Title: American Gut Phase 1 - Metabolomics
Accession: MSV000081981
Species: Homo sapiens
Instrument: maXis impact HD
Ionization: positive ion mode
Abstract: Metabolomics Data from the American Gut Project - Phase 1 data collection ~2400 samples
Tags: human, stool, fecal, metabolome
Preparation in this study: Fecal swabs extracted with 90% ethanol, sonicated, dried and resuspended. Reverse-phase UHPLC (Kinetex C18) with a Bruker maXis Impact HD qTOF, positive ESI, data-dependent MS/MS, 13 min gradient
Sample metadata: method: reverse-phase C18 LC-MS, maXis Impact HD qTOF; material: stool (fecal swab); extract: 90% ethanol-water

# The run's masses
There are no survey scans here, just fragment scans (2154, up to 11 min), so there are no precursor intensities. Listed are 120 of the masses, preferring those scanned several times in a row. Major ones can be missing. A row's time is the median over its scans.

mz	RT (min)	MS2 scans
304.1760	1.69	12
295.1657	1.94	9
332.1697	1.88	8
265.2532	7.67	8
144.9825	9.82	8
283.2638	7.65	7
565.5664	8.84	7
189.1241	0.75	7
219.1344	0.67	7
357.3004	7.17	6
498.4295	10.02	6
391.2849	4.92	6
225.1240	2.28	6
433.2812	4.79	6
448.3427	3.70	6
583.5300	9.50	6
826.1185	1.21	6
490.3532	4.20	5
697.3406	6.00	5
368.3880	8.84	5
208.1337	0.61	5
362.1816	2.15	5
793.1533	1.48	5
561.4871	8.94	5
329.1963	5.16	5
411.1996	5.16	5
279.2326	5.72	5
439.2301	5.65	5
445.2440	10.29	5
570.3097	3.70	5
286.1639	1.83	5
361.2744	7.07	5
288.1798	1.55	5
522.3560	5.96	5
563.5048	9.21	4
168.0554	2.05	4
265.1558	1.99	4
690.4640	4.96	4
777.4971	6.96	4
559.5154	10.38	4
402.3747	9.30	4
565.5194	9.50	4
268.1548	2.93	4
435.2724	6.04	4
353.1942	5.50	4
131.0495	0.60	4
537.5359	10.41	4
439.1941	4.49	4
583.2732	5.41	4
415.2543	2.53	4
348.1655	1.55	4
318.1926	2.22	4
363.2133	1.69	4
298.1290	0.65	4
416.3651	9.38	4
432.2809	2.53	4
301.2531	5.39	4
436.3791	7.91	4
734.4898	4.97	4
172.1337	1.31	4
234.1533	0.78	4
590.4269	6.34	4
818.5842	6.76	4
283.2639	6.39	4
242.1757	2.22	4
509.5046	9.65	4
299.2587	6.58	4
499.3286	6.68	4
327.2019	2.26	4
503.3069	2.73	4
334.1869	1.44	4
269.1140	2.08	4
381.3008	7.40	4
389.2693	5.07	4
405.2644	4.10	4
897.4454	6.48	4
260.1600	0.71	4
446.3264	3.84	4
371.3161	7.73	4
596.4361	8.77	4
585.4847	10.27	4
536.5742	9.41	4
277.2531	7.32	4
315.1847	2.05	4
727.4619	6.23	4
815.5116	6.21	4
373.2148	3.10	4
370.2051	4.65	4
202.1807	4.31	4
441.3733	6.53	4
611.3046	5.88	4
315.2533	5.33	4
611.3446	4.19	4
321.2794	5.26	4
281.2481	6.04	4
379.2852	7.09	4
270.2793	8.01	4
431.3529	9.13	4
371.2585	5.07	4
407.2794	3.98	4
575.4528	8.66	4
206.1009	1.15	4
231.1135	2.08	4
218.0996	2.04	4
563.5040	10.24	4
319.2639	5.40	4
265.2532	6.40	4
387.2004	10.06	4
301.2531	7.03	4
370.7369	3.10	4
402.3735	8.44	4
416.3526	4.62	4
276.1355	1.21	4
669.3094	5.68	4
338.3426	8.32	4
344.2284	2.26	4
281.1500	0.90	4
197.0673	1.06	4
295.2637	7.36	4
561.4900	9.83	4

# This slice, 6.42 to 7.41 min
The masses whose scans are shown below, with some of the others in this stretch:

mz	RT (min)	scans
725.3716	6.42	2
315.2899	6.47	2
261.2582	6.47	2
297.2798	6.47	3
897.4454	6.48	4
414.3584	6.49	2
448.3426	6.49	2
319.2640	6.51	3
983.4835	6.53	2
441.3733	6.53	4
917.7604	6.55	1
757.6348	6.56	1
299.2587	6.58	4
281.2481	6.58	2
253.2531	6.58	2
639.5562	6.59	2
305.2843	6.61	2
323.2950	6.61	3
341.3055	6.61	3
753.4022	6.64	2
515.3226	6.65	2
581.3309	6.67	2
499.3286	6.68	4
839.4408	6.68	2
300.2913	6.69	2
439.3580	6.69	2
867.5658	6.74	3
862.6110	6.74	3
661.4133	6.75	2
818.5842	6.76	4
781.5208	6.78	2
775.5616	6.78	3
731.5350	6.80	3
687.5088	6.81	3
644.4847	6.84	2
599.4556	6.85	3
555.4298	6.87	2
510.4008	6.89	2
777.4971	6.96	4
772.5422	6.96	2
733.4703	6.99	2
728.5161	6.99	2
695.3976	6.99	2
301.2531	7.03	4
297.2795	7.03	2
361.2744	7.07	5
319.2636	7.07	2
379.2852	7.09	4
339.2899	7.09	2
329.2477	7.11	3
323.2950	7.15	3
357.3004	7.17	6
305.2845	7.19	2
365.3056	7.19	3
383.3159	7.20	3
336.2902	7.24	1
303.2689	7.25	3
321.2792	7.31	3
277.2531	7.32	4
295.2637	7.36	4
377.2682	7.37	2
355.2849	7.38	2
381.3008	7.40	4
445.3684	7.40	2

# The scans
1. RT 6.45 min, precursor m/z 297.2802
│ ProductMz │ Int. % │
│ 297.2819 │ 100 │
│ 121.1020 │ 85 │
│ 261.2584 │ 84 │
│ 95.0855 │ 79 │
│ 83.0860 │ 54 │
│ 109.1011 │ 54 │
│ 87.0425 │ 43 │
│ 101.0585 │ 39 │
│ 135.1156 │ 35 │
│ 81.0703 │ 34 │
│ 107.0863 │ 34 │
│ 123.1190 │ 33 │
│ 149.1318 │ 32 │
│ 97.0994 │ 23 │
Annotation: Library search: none. No formula scored well. Mass differences fit 2 H2O to 261.2584. Fragments with one fitting formula: 109.1011 C8H13+, 95.0855 C7H11+, 83.0860 C6H11+, 81.0703 C6H9+.

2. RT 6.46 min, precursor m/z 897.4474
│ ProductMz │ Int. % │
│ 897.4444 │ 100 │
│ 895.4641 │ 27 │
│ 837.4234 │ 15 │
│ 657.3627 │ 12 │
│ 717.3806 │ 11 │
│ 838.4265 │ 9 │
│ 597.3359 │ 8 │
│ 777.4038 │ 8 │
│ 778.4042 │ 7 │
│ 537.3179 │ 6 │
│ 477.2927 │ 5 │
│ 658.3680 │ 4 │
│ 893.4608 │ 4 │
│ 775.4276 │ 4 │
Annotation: Ion formula probably C43H70NaO18+. This scan alone may not settle the call.

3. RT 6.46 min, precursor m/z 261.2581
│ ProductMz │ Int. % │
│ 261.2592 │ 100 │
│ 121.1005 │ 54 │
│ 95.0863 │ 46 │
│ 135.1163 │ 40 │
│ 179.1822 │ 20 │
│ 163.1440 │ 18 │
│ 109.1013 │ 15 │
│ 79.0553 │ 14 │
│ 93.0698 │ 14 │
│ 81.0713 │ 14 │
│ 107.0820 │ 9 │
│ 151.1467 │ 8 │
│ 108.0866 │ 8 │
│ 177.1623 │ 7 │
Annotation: The ion is C19H33+. This scan alone may not settle the call. Confidence 0.91.
Fragment ions: m/z 261.2592 C19H33+ (precursor); m/z 135.1163 C10H15+; m/z 121.1005 C9H13+; m/z 109.1013 C8H13+; m/z 95.0863 C7H11+; m/z 93.0698 C7H9+; m/z 79.0553 C6H7+

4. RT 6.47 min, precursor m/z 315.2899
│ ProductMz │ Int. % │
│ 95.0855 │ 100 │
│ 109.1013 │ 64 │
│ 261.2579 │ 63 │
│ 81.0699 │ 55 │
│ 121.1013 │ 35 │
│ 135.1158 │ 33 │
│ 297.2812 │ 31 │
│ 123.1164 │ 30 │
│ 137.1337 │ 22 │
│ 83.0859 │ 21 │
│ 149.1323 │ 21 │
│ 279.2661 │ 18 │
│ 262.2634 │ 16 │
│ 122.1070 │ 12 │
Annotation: Ion C19H39O3+, likely [M+H]+ of C19H38O3; structure open. Confidence 0.91.
Fragment ions: m/z 261.2579 C19H33+ loss of 3 H2O; m/z 149.1323 C11H17+; m/z 137.1337 C10H17+; m/z 123.1164 C9H15+; m/z 121.1013 C9H13+; m/z 109.1013 C8H13+; m/z 95.0855 C7H11+; m/z 83.0859 C6H11+; m/z 81.0699 C6H9+

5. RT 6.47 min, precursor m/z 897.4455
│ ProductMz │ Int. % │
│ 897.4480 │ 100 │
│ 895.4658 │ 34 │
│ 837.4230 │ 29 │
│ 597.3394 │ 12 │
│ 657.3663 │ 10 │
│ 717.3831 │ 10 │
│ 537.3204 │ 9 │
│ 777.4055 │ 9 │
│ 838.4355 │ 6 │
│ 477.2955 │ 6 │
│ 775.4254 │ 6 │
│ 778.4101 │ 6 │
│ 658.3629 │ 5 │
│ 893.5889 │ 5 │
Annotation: Ion formula probably C43H70NaO18+. This scan alone may not settle the call.

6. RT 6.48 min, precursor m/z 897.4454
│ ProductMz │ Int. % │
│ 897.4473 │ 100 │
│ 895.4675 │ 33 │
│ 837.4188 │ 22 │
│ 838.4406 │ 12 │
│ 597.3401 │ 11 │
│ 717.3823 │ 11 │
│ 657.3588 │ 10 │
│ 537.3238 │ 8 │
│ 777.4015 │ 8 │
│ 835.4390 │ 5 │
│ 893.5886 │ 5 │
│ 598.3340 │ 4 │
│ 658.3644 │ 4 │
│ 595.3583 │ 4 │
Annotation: Ion formula probably C43H70NaO18+. This scan alone may not settle the call.

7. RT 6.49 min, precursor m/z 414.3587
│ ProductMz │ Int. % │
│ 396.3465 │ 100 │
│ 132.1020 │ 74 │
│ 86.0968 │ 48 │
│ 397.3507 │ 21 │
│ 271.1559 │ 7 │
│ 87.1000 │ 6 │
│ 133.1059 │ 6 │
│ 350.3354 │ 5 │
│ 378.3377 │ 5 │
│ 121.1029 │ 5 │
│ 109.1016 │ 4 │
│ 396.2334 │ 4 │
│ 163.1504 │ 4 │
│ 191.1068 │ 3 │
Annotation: The ion is C24H48NO4+. Confidence 1.00. Class: Carboxylic acids and derivatives.
Fragment ions: m/z 378.3377 C24H44NO2+ loss of 2 H2O; m/z 132.1020 C6H14NO2+; m/z 86.0968 C5H12N+

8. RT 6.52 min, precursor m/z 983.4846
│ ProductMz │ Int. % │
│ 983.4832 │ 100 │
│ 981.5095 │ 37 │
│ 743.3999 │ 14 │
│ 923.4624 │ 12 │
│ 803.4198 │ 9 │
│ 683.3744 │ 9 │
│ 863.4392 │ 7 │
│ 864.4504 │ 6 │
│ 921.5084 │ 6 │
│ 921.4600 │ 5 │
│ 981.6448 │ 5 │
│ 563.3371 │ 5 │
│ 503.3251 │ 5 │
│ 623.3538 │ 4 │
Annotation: Ion formula probably C47H76NaO20+. This scan alone may not settle the call.

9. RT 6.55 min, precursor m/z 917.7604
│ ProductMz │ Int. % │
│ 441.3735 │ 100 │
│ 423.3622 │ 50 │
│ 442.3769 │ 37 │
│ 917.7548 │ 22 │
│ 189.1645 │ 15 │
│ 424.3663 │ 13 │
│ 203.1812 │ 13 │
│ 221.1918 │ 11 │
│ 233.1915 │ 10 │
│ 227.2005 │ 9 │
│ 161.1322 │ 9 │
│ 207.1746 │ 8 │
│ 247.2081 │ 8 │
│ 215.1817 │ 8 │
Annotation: The ion is C60H101O6+. Confidence 0.97.
Fragment ions: m/z 917.7548 C60H101O6+ (precursor); m/z 441.3735 C30H49O2+; m/z 423.3622 C30H47O+; m/z 227.2005 C14H27O2+; m/z 207.1746 C14H23O+; m/z 189.1645 C14H21+; m/z 161.1322 C12H17+

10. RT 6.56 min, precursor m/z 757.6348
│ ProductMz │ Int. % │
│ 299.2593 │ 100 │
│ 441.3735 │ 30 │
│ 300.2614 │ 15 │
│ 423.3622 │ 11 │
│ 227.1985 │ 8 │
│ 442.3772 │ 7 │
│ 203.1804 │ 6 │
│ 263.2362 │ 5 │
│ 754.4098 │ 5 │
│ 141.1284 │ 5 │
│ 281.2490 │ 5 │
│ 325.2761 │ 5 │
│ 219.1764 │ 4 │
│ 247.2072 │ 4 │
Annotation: The ion is C48H85O6+. Confidence 0.92.
Fragment ions: m/z 441.3735 C30H49O2+; m/z 423.3622 C30H47O+; m/z 299.2593 C18H35O3+; m/z 281.2490 C18H33O2+; m/z 203.1804 C15H23+; m/z 141.1284 C9H17O+

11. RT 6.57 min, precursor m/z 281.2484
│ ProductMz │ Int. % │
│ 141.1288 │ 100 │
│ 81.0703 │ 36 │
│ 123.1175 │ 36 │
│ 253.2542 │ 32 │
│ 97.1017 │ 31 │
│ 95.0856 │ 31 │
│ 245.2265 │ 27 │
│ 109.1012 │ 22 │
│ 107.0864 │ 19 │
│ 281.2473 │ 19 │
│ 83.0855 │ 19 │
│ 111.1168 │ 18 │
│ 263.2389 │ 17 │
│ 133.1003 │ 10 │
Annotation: The ion is C18H33O2+. Confidence 1.00.
Fragment ions: m/z 281.2473 C18H33O2+ (precursor); m/z 245.2265 C18H29+ loss of 2 H2O; m/z 123.1175 C9H15+; m/z 111.1168 C8H15+; m/z 109.1012 C8H13+; m/z 107.0864 C8H11+; m/z 97.1017 C7H13+; m/z 95.0856 C7H11+; m/z 83.0855 C6H11+; m/z 81.0703 C6H9+

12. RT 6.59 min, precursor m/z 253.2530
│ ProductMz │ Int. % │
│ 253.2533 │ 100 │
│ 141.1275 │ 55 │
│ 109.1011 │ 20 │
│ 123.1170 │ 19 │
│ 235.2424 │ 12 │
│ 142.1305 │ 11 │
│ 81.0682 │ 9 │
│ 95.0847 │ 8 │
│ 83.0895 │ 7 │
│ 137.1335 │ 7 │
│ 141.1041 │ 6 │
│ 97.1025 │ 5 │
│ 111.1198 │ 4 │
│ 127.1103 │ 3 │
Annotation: Ion C17H33O+, likely [M+H]+ of C17H32O; structure open. Confidence 0.88.
Fragment ions: m/z 253.2533 C17H33O+ (precursor); m/z 235.2424 C17H31+ loss of H2O; m/z 141.1275 C9H17O+; m/z 137.1335 C10H17+; m/z 123.1170 C9H15+; m/z 109.1011 C8H13+

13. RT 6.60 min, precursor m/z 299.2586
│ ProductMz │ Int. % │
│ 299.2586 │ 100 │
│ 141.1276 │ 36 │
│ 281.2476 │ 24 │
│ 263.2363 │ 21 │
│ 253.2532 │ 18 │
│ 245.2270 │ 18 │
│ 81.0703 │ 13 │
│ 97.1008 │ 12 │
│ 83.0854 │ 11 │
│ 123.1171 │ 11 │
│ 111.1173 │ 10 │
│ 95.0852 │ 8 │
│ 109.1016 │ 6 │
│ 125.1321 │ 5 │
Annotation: Ion C18H35O3+, likely [M+H]+ of C18H34O3; structure open. Confidence 0.89. Class: Fatty Acyls.
Fragment ions: m/z 299.2586 C18H35O3+ (precursor); m/z 281.2476 C18H33O2+ loss of H2O; m/z 253.2532 C17H33O+ loss of CH2O2; m/z 245.2270 C18H29+ loss of 3 H2O; m/z 141.1276 C9H17O+; m/z 125.1321 C9H17+; m/z 123.1171 C9H15+; m/z 111.1173 C8H15+; m/z 109.1016 C8H13+; m/z 97.1008 C7H13+; m/z 95.0852 C7H11+; m/z 83.0854 C6H11+; m/z 81.0703 C6H9+
Chance of each structure for C18H34O3 [M+H]+: 0.26 10-Oxooctadecanoic acid, CCCCCCCCC(=O)CCCCCCCCC(=O)O; 0.05 FA 18:1+1O, CCCCCCCCC1OC1CCCCCCCC(=O)O; 0.69 something else

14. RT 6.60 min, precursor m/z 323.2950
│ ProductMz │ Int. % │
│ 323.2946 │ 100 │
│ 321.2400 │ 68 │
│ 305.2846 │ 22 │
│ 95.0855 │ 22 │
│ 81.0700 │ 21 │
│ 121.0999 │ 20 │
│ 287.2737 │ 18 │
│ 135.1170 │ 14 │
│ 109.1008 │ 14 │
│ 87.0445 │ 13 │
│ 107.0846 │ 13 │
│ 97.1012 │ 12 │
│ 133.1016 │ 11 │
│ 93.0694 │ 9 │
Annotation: The ion is C21H39O2+. This scan alone may not settle the call. Confidence 0.97.
Fragment ions: m/z 323.2946 C21H39O2+ (precursor); m/z 305.2846 C21H37O+ loss of H2O; m/z 287.2737 C21H35+ loss of 2 H2O; m/z 135.1170 C10H15+; m/z 133.1016 C10H13+; m/z 109.1008 C8H13+; m/z 97.1012 C7H13+; m/z 95.0855 C7H11+; m/z 93.0694 C7H9+; m/z 87.0445 C4H7O2+; m/z 81.0700 C6H9+

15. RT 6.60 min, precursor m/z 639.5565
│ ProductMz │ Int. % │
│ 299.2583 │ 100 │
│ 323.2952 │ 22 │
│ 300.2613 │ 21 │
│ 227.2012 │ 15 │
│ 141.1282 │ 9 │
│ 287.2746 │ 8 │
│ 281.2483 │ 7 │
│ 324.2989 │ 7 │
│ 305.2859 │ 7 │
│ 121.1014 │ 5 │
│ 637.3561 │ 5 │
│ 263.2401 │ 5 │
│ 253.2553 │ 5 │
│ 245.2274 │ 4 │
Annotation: Ion formula probably C39H75O6+.
Fragment ions: m/z 323.2952 C21H39O2+; m/z 299.2583 C18H35O3+; m/z 287.2746 C21H35+; m/z 281.2483 C18H33O2+; m/z 245.2274 C18H29+; m/z 227.2012 C14H27O2+; m/z 141.1282 C9H17O+; m/z 121.1014 C9H13+

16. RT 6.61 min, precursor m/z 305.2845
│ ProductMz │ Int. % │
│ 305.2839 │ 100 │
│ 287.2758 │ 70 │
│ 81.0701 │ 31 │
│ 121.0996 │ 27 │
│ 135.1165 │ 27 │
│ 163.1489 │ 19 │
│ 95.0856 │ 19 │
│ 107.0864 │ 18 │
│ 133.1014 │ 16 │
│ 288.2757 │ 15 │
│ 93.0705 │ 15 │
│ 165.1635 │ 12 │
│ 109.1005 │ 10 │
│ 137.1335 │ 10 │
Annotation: The ion is C21H37O+. Confidence 1.00.
Fragment ions: m/z 305.2839 C21H37O+ (precursor); m/z 165.1635 C12H21+; m/z 163.1489 C12H19+; m/z 137.1335 C10H17+; m/z 135.1165 C10H15+; m/z 133.1014 C10H13+; m/z 109.1005 C8H13+; m/z 107.0864 C8H11+; m/z 95.0856 C7H11+; m/z 93.0705 C7H9+; m/z 81.0701 C6H9+

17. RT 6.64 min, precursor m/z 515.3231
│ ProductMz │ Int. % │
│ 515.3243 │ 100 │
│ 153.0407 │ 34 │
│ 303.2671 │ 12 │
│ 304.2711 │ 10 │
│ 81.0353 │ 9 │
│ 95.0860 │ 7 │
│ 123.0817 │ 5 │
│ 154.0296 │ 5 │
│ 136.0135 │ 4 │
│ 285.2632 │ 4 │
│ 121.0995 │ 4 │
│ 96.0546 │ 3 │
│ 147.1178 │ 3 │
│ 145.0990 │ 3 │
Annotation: Ion formula probably C28H43N4O5+. Confidence 0.82.
Fragment ions: m/z 515.3243 C28H43N4O5+ (precursor); m/z 303.2671 C19H33N3+•; m/z 153.0407 C5H5N4O2+; m/z 147.1178 C11H15+; m/z 95.0860 C7H11+

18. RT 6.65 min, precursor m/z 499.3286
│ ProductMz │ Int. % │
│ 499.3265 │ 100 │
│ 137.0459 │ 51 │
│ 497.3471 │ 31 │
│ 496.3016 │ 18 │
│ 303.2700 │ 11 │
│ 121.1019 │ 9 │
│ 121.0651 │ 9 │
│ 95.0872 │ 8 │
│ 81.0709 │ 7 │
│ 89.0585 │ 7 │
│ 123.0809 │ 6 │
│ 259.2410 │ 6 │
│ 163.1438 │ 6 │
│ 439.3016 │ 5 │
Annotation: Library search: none. No formula scored well. Fragments with one fitting formula: 137.0459 C5H5N4O+, 123.0809 C8H11O+, 121.1019 C9H13+, 121.0651 C8H9O+.

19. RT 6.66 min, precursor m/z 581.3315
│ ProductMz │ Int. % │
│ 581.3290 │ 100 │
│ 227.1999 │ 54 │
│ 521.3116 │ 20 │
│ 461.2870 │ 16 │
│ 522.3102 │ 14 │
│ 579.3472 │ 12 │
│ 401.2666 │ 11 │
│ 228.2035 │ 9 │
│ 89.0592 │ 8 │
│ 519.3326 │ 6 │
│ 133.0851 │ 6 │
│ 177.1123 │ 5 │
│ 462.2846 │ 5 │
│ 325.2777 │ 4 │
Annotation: Ion formula probably C29H50NaO10+. This scan alone may not settle the call.

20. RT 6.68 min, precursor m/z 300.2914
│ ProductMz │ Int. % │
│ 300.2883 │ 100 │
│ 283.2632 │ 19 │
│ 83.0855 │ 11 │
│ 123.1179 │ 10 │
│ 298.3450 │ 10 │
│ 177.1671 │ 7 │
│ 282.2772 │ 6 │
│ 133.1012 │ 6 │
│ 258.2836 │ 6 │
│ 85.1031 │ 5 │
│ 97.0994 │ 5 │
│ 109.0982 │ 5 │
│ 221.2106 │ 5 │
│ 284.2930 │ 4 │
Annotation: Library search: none. No formula scored well. Fragments with one fitting formula: 83.0855 C6H11+.

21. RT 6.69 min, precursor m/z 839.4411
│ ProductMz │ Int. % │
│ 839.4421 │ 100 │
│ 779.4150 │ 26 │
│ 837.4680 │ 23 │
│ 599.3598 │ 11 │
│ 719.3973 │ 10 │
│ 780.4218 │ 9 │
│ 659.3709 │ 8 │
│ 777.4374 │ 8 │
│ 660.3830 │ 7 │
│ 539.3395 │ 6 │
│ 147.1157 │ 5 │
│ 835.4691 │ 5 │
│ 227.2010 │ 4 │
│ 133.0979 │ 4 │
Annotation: Ion formula probably C41H68NaO16+. This scan alone may not settle the call.

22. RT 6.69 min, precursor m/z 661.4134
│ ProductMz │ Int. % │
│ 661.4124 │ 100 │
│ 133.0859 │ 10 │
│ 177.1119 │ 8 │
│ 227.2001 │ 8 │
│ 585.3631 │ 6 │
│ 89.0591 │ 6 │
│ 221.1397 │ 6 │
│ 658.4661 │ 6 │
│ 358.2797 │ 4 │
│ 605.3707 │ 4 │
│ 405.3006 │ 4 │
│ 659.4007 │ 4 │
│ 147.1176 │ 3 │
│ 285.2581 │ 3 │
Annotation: Likely CCCCCCCCCCCC(=O)OCCOCCOCCOCCOCCOCCOCCOCCOCCOC(C)=O or a close isomer (C32H62O12, [M+Na]+). Confidence 0.70. Class: Fatty Acyls. Another ion of the same compound would help confirm this.
Fragment ions: m/z 661.4124 C32H62NaO12+ (precursor); m/z 285.2581 C21H33+; m/z 227.2001 C14H27O2+; m/z 221.1397 C10H21O5+; m/z 177.1119 C8H17O4+; m/z 147.1176 C11H15+; m/z 133.0859 C6H13O3+; m/z 89.0591 C4H9O2+

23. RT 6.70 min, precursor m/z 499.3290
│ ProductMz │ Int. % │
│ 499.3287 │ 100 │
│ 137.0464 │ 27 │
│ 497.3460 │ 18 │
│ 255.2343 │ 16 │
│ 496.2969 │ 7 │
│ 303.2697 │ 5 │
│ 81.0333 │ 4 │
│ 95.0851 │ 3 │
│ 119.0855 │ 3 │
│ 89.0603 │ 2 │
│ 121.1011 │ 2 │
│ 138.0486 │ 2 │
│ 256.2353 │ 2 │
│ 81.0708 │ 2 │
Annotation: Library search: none. No formula scored well. Fragments with one fitting formula: 137.0464 C5H5N4O+, 121.1011 C9H13+, 119.0855 C9H11+, 89.0603 C4H9O2+, 81.0333 C5H5O+.

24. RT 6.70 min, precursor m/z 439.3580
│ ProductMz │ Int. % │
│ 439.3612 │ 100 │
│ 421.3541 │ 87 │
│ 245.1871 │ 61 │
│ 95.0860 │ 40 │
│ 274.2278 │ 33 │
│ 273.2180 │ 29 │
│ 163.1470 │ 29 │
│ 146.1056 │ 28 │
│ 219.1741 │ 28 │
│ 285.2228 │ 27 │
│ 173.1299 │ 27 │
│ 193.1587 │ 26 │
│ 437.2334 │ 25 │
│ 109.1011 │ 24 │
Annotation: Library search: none. No formula scored well. Fragments with one fitting formula: 109.1011 C8H13+, 95.0860 C7H11+.

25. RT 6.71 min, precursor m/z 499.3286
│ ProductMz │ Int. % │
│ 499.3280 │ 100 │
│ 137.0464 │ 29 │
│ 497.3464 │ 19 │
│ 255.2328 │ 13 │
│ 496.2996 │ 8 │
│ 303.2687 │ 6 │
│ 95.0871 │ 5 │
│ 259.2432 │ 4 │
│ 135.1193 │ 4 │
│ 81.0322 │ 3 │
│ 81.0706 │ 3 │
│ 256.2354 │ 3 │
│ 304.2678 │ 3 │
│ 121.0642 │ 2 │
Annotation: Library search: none. No formula scored well. Fragments with one fitting formula: 137.0464 C5H5N4O+.

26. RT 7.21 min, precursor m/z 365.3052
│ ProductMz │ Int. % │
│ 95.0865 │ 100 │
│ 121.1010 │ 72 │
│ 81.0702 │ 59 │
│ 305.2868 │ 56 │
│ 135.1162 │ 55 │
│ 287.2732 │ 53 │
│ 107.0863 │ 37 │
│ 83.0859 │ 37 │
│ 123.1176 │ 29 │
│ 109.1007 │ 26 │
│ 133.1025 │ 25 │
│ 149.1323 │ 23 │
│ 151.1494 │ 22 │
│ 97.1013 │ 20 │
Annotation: The ion is C23H41O3+. Confidence 1.00.
Fragment ions: m/z 287.2732 C21H35+ loss of C2H6O3; m/z 151.1494 C11H19+; m/z 149.1323 C11H17+; m/z 135.1162 C10H15+; m/z 123.1176 C9H15+; m/z 121.1010 C9H13+; m/z 109.1007 C8H13+; m/z 107.0863 C8H11+; m/z 97.1013 C7H13+; m/z 95.0865 C7H11+; m/z 83.0859 C6H11+; m/z 81.0702 C6H9+

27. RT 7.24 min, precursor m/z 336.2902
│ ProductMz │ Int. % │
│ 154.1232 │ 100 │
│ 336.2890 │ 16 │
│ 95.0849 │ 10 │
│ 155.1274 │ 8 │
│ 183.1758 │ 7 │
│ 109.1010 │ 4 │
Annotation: The ion is C21H38NO2+. Confidence 1.00.
Fragment ions: m/z 336.2890 C21H38NO2+ (precursor); m/z 154.1232 C9H16NO+; m/z 109.1010 C8H13+; m/z 95.0849 C7H11+

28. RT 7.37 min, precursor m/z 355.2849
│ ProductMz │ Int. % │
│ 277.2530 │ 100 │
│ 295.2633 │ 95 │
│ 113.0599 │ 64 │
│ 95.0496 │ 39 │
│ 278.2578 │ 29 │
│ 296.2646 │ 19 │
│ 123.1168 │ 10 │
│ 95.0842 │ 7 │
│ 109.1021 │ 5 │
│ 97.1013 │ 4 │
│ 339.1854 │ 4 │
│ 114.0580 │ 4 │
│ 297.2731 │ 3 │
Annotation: Ion C21H39O4+, likely [M+H]+ of C21H38O4; structure open. Confidence 0.96.
Fragment ions: m/z 295.2633 C19H35O2+ loss of C2H4O2; m/z 277.2530 C19H33O+ loss of C2H6O3; m/z 123.1168 C9H15+; m/z 113.0599 C6H9O2+; m/z 109.1021 C8H13+; m/z 97.1013 C7H13+; m/z 95.0496 C6H7O+
Chance of each structure for C21H38O4 [M+H]+: 0.45 Persenone B, CCCCCCCCCCCCCC=CC(=O)CC(O)COC(C)=O; 0.03 C=CCCCCCCCC(O)C1CC(OC(C)=O)C(CCCCC)O1; 0.52 something else

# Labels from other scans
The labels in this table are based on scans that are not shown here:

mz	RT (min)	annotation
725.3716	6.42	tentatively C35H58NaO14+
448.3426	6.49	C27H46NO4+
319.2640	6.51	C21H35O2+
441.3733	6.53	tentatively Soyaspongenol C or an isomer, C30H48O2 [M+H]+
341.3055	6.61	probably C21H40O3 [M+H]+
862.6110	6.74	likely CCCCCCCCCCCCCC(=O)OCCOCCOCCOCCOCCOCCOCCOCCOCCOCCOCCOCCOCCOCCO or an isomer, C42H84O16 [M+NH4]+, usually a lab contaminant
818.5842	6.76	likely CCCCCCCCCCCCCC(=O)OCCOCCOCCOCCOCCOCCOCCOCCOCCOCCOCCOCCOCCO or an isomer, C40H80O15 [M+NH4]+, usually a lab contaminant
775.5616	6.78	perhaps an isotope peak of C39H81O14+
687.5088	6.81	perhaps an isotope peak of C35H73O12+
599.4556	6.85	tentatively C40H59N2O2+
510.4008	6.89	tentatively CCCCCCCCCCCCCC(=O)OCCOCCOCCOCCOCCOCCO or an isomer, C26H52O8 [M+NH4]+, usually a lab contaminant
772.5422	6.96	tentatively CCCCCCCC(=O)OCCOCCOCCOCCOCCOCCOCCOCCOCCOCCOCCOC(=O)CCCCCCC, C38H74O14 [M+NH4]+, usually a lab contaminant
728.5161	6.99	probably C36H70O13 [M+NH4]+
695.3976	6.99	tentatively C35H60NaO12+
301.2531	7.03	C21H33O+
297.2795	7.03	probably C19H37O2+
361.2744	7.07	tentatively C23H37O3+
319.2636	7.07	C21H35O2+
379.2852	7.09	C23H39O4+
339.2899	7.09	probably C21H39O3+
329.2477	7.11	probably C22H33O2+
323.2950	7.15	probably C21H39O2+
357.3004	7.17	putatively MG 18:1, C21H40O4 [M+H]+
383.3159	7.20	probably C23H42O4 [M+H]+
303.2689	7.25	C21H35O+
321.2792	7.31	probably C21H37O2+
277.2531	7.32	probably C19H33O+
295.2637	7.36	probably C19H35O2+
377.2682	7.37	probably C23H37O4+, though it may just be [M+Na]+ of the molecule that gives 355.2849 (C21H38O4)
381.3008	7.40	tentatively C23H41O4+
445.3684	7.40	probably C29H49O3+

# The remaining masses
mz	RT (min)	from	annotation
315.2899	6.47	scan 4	probably C19H38O3 [M+H]+
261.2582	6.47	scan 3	probably C19H33+
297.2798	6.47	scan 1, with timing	probably [M+H-H2O]+ of the molecule that gives 315.2899 (C19H38O3)
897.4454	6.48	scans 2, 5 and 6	tentatively C43H70NaO18+
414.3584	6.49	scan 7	C24H48NO4+
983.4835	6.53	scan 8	tentatively C47H76NaO20+
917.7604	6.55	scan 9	C60H101O6+
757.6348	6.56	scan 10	C48H85O6+
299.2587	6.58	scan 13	probably C18H34O3 [M+H]+
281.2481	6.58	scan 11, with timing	probably [M+H-H2O]+ of the molecule that gives 299.2587 (C18H34O3)
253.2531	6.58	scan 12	probably C17H32O [M+H]+
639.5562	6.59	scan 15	tentatively C39H75O6+
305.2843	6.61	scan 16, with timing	probably [M+H-2H2O]+ of the molecule that gives 341.3055 (C21H40O3)
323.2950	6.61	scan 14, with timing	probably [M+H-H2O]+ of the molecule that gives 341.3055 (C21H40O3)
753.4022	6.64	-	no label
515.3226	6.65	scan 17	tentatively C28H43N4O5+
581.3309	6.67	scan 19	tentatively C29H50NaO10+
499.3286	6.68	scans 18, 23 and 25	no label
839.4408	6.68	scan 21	tentatively C41H68NaO16+
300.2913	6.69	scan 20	no label
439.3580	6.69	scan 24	no label
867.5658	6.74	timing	probably [M+Na]+ of the molecule that gives 862.6110 (C42H84O16), usually a lab contaminant
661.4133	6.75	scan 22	likely CCCCCCCCCCCC(=O)OCCOCCOCCOCCOCCOCCOCCOCCOCCOC(C)=O or an isomer, C32H62O12 [M+Na]+, usually a lab contaminant
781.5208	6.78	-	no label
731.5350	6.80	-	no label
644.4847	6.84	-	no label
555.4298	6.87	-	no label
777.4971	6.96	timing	probably [M+Na]+ of the molecule that gives 772.5422 (C38H74O14), usually a lab contaminant
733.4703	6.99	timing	probably [M+Na]+ of the molecule that gives 728.5161 (C36H70O13)
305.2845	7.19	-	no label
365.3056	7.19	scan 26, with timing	probably [M+H-H2O]+ of the molecule that gives 383.3159 (C23H42O4)
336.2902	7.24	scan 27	C21H38NO2+
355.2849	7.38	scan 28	probably C21H38O4 [M+H]+

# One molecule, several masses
- At 6.47 min, 2 masses probably come from one molecule, C19H38O3: 315.2899 [M+H]+ and 297.2798 [M+H-H2O]+.
- At 6.58 min, 2 masses probably come from one molecule, C18H34O3: 299.2587 [M+H]+ and 281.2481 [M+H-H2O]+.
- At 6.61 min, 3 masses probably come from one molecule, C21H40O3: 341.3055 [M+H]+, 323.2950 [M+H-H2O]+ and 305.2843 [M+H-2H2O]+.
- At 6.74 min, 2 masses probably come from one molecule, likely CCCCCCCCCCCCCC(=O)OCCOCCOCCOCCOCCOCCOCCOCCOCCOCCOCCOCCOCCOCCO or an isomer (C42H84O16), usually a lab contaminant: 862.6110 [M+NH4]+ and 867.5658 [M+Na]+.
- At 6.96 min, 2 masses probably come from one molecule, tentatively CCCCCCCC(=O)OCCOCCOCCOCCOCCOCCOCCOCCOCCOCCOCCOC(=O)CCCCCCC (C38H74O14), usually a lab contaminant: 772.5422 [M+NH4]+ and 777.4971 [M+Na]+.
- At 6.99 min, 2 masses probably come from one molecule, C36H70O13: 728.5161 [M+NH4]+ and 733.4703 [M+Na]+.
- At 7.20 min, 2 masses probably come from one molecule, C23H42O4: 383.3159 [M+H]+ and 365.3056 [M+H-H2O]+.